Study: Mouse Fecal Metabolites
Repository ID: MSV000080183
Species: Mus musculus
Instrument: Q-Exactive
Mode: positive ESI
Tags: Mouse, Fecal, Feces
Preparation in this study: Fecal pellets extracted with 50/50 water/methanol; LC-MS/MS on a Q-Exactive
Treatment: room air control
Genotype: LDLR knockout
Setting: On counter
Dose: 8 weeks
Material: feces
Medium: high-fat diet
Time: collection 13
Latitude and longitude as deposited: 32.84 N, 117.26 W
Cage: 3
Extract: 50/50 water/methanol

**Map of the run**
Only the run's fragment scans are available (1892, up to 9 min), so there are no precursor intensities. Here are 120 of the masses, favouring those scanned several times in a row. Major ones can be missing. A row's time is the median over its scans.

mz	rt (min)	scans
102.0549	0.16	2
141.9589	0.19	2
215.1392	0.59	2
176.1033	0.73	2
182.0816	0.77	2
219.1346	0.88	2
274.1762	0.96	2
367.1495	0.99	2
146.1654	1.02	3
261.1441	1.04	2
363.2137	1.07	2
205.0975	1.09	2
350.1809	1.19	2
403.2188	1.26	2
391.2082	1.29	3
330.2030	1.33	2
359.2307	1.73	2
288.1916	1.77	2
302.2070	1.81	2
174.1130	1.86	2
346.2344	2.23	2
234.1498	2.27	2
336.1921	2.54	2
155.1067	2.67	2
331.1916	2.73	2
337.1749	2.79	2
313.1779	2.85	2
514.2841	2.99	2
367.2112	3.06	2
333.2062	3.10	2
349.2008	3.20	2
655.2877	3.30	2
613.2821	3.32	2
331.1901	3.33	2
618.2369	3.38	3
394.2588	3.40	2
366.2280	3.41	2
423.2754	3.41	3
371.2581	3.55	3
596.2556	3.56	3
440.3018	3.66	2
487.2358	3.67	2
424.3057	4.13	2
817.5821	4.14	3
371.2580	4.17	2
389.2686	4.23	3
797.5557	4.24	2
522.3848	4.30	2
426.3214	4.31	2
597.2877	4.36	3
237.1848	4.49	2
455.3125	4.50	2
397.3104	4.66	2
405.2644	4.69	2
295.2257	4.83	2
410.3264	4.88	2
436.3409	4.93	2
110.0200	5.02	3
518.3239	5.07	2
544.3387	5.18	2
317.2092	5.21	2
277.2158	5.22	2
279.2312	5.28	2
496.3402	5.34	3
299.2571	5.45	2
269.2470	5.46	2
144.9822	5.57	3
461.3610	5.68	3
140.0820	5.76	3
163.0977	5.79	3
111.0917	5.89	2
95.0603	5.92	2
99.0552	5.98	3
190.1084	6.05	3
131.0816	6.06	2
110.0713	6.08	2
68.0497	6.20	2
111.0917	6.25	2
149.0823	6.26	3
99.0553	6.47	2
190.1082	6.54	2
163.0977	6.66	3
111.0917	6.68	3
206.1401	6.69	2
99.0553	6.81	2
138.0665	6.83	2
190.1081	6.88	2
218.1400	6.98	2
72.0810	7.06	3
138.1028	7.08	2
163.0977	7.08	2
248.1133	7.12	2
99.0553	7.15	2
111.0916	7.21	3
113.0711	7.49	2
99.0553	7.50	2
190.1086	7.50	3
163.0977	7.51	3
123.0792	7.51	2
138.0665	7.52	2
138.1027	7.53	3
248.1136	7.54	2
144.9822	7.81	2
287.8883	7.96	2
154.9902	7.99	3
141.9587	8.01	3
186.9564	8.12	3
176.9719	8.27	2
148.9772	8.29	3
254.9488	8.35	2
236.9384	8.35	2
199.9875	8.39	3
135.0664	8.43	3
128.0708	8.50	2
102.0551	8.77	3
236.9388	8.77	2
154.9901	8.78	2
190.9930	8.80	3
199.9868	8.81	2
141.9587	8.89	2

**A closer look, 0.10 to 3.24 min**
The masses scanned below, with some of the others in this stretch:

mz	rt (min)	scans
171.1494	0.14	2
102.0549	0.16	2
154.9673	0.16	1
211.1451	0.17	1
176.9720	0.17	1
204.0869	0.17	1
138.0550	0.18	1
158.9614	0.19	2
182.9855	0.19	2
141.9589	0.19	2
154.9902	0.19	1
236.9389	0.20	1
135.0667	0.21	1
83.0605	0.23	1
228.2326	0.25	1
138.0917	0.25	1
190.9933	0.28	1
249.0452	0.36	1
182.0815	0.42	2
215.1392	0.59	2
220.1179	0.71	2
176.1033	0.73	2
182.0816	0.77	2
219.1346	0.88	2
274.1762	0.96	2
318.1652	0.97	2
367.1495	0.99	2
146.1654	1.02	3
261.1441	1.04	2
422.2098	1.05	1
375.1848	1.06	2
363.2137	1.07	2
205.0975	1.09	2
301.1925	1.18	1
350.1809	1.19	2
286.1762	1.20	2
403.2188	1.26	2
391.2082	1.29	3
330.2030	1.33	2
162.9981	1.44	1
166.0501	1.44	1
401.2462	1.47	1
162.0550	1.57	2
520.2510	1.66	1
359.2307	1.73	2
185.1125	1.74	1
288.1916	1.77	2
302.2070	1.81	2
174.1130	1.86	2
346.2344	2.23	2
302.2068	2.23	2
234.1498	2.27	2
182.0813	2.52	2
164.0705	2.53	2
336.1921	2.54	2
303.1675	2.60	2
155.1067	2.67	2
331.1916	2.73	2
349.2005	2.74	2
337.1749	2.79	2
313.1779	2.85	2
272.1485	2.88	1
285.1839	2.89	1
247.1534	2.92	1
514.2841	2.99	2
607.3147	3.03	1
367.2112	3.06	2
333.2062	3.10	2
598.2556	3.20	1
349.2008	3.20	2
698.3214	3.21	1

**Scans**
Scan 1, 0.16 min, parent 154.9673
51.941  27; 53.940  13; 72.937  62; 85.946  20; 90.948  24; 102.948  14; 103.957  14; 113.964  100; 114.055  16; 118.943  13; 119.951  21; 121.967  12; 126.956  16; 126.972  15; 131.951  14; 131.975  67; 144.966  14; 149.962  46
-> Reads as inorganic or metal-containing ion. (p = 0.80)

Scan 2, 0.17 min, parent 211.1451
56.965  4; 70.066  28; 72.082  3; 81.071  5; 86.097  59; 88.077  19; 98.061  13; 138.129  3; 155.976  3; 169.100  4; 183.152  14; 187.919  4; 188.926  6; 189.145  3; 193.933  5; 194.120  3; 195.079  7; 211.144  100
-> Tentatively Cyclo(proline-leucine), CC(C)CC1NC(=O)C2CCCN2C1=O or a related isomer (C11H18N2O2, [M+H]+). (p = 0.53).
Ranked candidates for C11H18N2O2 [M+H]+: Cyclo(proline-leucine), CC(C)CC1NC(=O)C2CCCN2C1=O, p=32%; CC(C)CC1C(=O)NC2CCCN2C1=O, p=4%; not listed, p=64%
Fragment ions: 70.066 = C4H8N+; 72.082 = C4H10N+; 81.071 = C6H9+; 86.097 = C5H12N+; 88.077 = C4H10NO+; 98.061 = C5H8NO+; 211.144 = C11H19N2O2+ precursor

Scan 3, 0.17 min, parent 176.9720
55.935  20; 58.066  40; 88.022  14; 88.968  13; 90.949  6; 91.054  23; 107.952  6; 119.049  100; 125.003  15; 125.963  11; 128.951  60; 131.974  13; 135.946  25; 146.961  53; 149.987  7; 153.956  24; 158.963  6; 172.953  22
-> Reads as inorganic or metal-containing ion. (p = 0.80)

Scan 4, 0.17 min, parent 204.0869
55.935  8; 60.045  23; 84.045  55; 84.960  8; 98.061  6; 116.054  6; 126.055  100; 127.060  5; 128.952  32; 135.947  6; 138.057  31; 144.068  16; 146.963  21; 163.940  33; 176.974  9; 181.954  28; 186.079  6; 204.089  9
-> Tentatively N-acetylglucosamine, CC(=O)NC1C(O)OC(CO)C(O)C1O or a related isomer (C8H15NO6, [M+H-H2O]+). (p = 0.64). Likely class: Organooxygen compounds.
Ranked candidates: N-acetylglucosamine, CC(=O)NC1C(O)OC(CO)C(O)C1O as [M+H-H2O]+, p=19%; CC1=NC2C(O1)OC(CO)C(O)C2O as [M+H]+, p=3%; not listed, p=78%
Fragment ions: 60.045 = C2H6NO+; 84.045 = C4H6NO+; 98.061 = C5H8NO+; 126.055 = C6H8NO2+ (C2H6O3 lost); 204.089 = C8H14NO5+ precursor

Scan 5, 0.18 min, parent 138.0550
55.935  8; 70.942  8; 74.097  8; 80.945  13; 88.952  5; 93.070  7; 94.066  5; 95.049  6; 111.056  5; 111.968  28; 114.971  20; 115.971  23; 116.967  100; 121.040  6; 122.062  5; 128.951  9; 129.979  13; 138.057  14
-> Tentative composition C7H8NO2+. May be an in-source fragment. Much of the strong signal is not assigned to this ion.

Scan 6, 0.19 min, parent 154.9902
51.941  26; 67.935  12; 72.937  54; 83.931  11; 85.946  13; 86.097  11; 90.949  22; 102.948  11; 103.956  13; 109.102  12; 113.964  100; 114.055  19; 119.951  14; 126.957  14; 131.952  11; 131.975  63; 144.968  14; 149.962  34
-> Reads as inorganic or metal-containing ion. (p = 0.80)

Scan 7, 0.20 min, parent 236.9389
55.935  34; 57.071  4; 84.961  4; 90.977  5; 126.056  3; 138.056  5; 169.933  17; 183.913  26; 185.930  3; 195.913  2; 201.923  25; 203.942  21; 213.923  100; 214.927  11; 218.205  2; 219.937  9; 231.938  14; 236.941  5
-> Reads as inorganic or metal-containing ion. (p = 0.80)

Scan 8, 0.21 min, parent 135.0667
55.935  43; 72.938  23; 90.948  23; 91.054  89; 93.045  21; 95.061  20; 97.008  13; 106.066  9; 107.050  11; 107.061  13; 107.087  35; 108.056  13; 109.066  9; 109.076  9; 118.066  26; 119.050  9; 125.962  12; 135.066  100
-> Mass differences fit HCN to 108.056. Fragments with one fitting formula: 106.066 C7H8N+, 91.054 C7H7+.

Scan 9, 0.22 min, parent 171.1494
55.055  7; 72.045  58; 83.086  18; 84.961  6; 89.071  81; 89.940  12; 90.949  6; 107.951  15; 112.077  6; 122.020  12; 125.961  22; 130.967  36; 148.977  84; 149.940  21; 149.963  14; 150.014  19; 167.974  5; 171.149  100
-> Tentative composition C9H19N2O+.

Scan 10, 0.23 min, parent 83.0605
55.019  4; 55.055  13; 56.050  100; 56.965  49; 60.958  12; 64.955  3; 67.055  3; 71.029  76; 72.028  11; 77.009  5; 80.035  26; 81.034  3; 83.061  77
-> The ion is C4H7N2+. This scan alone may not settle the call.

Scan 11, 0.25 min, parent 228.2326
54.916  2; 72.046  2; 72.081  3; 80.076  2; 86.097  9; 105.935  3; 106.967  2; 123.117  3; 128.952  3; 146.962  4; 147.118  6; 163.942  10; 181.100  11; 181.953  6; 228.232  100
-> Tentative composition C14H30NO+. This scan alone may not settle the call.

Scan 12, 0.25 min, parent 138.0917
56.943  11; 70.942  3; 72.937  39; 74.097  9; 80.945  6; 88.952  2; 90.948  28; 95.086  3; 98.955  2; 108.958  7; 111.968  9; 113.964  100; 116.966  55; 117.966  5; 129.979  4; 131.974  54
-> Reads as inorganic or metal-containing ion. (p = 0.80)

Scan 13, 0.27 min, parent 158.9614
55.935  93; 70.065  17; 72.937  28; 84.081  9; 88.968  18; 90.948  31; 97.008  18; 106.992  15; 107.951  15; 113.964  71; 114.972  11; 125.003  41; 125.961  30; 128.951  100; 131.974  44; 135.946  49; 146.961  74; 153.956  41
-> Reads as salt cluster ion. (p = 0.80)

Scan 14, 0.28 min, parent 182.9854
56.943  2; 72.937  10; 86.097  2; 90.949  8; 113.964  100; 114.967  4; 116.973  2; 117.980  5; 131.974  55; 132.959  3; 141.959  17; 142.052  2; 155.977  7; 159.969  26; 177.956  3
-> Reads as inorganic or metal-containing ion. (p = 0.80)

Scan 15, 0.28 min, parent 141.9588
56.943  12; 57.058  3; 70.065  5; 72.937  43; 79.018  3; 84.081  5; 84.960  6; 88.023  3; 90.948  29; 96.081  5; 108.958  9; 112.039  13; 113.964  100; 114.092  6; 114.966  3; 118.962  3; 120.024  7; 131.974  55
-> Reads as iron adduct ion (FeC3H4NO2+). (p = 0.97)

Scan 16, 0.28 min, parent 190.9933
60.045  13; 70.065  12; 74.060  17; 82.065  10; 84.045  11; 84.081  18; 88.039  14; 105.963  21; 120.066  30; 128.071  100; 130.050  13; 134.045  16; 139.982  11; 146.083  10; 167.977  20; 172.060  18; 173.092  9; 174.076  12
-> Reads as inorganic or metal-containing ion. This scan alone may not settle the call. (p = 0.78)

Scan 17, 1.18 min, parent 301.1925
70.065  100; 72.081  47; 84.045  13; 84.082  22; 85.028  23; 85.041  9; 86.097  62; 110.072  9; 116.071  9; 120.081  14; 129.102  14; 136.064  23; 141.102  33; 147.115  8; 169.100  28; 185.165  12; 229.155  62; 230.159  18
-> Fragments with one fitting formula: 120.081 C8H10N+, 116.071 C5H10NO2+, 86.097 C5H12N+, 85.041 C3H5N2O+, 85.028 C4H5O2+, 84.082 C5H10N+, 84.045 C4H6NO+, 72.081 C4H10N+, 70.065 C4H8N+.

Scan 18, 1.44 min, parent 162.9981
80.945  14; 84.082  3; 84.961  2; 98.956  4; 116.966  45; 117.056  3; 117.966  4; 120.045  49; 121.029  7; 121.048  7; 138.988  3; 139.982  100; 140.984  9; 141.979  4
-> Reads as inorganic or metal-containing ion. (p = 0.80)

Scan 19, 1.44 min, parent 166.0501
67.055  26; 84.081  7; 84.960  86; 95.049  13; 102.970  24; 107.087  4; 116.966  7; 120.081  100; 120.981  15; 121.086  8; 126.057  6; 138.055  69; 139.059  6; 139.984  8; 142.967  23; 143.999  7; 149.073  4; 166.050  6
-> Tentative composition C8H8NO3+. This spectrum alone may not be enough to confirm it. Much of the strong signal is not assigned to this ion.

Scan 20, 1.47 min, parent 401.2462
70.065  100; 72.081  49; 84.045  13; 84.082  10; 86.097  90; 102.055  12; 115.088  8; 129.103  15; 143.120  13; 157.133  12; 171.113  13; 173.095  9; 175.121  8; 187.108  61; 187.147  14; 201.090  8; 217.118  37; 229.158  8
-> Candidate ion formulas, none certain: C20H37N2O4S+ 0.26. Fragments with one fitting formula: 102.055 C4H8NO2+, 86.097 C5H12N+, 84.082 C5H10N+, 84.045 C4H6NO+, 72.081 C4H10N+, 70.065 C4H8N+.

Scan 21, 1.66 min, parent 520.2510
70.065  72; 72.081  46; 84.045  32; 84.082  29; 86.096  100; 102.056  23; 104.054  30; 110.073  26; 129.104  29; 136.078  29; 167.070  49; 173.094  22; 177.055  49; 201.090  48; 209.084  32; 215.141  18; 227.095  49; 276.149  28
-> Fragments with one fitting formula: 102.056 C4H8NO2+, 86.096 C5H12N+, 84.082 C5H10N+, 84.045 C4H6NO+, 72.081 C4H10N+, 70.065 C4H8N+.

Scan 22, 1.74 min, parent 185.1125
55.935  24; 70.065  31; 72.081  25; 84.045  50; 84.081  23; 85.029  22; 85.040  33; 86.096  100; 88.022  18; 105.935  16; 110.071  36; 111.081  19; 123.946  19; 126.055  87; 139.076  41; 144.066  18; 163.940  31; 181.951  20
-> Fragments with one fitting formula: 86.096 C5H12N+, 84.081 C5H10N+, 72.081 C4H10N+, 70.065 C4H8N+.

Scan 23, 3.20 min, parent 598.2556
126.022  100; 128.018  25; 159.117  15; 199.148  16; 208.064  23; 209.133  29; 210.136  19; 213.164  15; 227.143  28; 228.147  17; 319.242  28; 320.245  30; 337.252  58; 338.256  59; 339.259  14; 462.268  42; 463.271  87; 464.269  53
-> Fragments with one fitting formula: 159.117 C12H15+.

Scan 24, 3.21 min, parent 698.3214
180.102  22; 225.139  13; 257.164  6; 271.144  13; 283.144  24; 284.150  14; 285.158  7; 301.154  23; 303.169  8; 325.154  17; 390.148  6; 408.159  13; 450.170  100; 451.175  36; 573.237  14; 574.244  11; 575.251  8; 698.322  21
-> Likely formula C35H47N5O8S ([M+H]+, ion C35H48N5O8S+). (p = 0.85).
Fragment ions: 180.102 = C10H14NO2+; 257.164 = C16H21N2O+; 285.158 = C9H25N4O4S+; 408.159 = C19H26N3O5S+; 450.170 = C21H28N3O6S+; 573.237 = C28H37N4O7S+; 698.322 = C35H48N5O8S+ precursor

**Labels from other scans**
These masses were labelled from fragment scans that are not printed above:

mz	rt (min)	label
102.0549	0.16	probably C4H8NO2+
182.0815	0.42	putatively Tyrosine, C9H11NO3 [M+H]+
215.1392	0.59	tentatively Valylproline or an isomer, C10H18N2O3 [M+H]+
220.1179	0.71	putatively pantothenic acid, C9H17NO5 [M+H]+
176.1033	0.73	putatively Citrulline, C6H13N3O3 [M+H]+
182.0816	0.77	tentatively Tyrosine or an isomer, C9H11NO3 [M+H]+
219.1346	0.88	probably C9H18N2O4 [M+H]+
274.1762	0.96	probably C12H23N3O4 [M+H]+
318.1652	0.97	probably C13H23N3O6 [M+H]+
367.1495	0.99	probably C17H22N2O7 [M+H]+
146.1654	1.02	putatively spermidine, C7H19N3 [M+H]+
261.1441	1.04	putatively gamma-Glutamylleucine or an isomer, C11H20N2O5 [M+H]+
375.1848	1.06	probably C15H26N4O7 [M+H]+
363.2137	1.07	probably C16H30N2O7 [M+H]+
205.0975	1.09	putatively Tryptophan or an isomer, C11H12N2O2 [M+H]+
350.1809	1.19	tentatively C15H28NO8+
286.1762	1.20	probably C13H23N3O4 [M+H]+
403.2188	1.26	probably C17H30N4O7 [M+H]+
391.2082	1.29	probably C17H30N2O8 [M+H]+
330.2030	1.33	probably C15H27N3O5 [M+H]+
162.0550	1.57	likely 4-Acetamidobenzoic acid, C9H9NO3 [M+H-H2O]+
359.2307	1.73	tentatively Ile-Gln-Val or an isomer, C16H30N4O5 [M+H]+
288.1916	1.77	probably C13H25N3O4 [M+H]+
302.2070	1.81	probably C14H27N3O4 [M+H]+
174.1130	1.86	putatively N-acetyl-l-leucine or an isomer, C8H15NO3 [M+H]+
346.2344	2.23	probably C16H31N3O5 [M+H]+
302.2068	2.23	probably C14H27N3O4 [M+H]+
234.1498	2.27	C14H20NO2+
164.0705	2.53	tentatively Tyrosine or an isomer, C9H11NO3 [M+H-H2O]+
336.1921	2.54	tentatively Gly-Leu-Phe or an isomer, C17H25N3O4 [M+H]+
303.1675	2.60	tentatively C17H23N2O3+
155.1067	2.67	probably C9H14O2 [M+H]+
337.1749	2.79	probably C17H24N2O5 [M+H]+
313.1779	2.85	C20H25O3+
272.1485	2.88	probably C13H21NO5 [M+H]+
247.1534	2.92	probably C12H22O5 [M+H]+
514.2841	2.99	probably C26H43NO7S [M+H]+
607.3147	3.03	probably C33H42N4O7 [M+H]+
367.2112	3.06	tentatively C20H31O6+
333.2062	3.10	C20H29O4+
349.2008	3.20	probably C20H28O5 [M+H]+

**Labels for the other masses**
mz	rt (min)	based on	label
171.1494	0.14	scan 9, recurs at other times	tentatively C9H19N2O+ (perhaps background, or a peak's tail)
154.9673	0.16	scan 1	probably an inorganic or metal-containing ion
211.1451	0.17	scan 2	tentatively Cyclo(proline-leucine) or an isomer, C11H18N2O2 [M+H]+
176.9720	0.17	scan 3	probably an inorganic or metal-containing ion
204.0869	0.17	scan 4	tentatively N-acetylglucosamine or an isomer, C8H15NO6 [M+H-H2O]+
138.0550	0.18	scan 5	tentatively C7H8NO2+ (the spectrum may be mixed)
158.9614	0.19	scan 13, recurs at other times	probably a salt cluster ion (perhaps background, or a peak's tail)
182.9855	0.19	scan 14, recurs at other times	probably an inorganic or metal-containing ion (perhaps background, or a peak's tail)
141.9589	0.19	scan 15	probably an iron adduct ion
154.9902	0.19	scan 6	probably an inorganic or metal-containing ion
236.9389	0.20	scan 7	probably an inorganic or metal-containing ion
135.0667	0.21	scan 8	unassigned
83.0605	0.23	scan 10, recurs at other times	probably C4H7N2+ (perhaps background, or a peak's tail)
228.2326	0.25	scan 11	tentatively C14H30NO+
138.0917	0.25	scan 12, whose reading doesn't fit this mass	unassigned
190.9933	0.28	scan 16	probably an inorganic or metal-containing ion
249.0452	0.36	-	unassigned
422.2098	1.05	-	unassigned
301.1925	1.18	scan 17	unassigned
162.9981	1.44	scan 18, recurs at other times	probably an inorganic or metal-containing ion (perhaps background, or a peak's tail)
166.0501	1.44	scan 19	tentatively C8H8NO3+ (the spectrum may be mixed)
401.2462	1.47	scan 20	unassigned
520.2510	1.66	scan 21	unassigned
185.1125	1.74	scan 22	unassigned
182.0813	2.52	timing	probably [M+H]+ of the molecule that gives 164.0705 (tentatively Tyrosine or an isomer)
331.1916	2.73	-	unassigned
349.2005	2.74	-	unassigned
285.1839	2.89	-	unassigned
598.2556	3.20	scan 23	unassigned
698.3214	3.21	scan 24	probably C35H47N5O8S [M+H]+

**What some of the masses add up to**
- At 2.53 min, 2 masses probably come from one molecule, tentatively Tyrosine or an isomer (C9H11NO3): 164.0705 [M+H-H2O]+ and 182.0813 [M+H]+.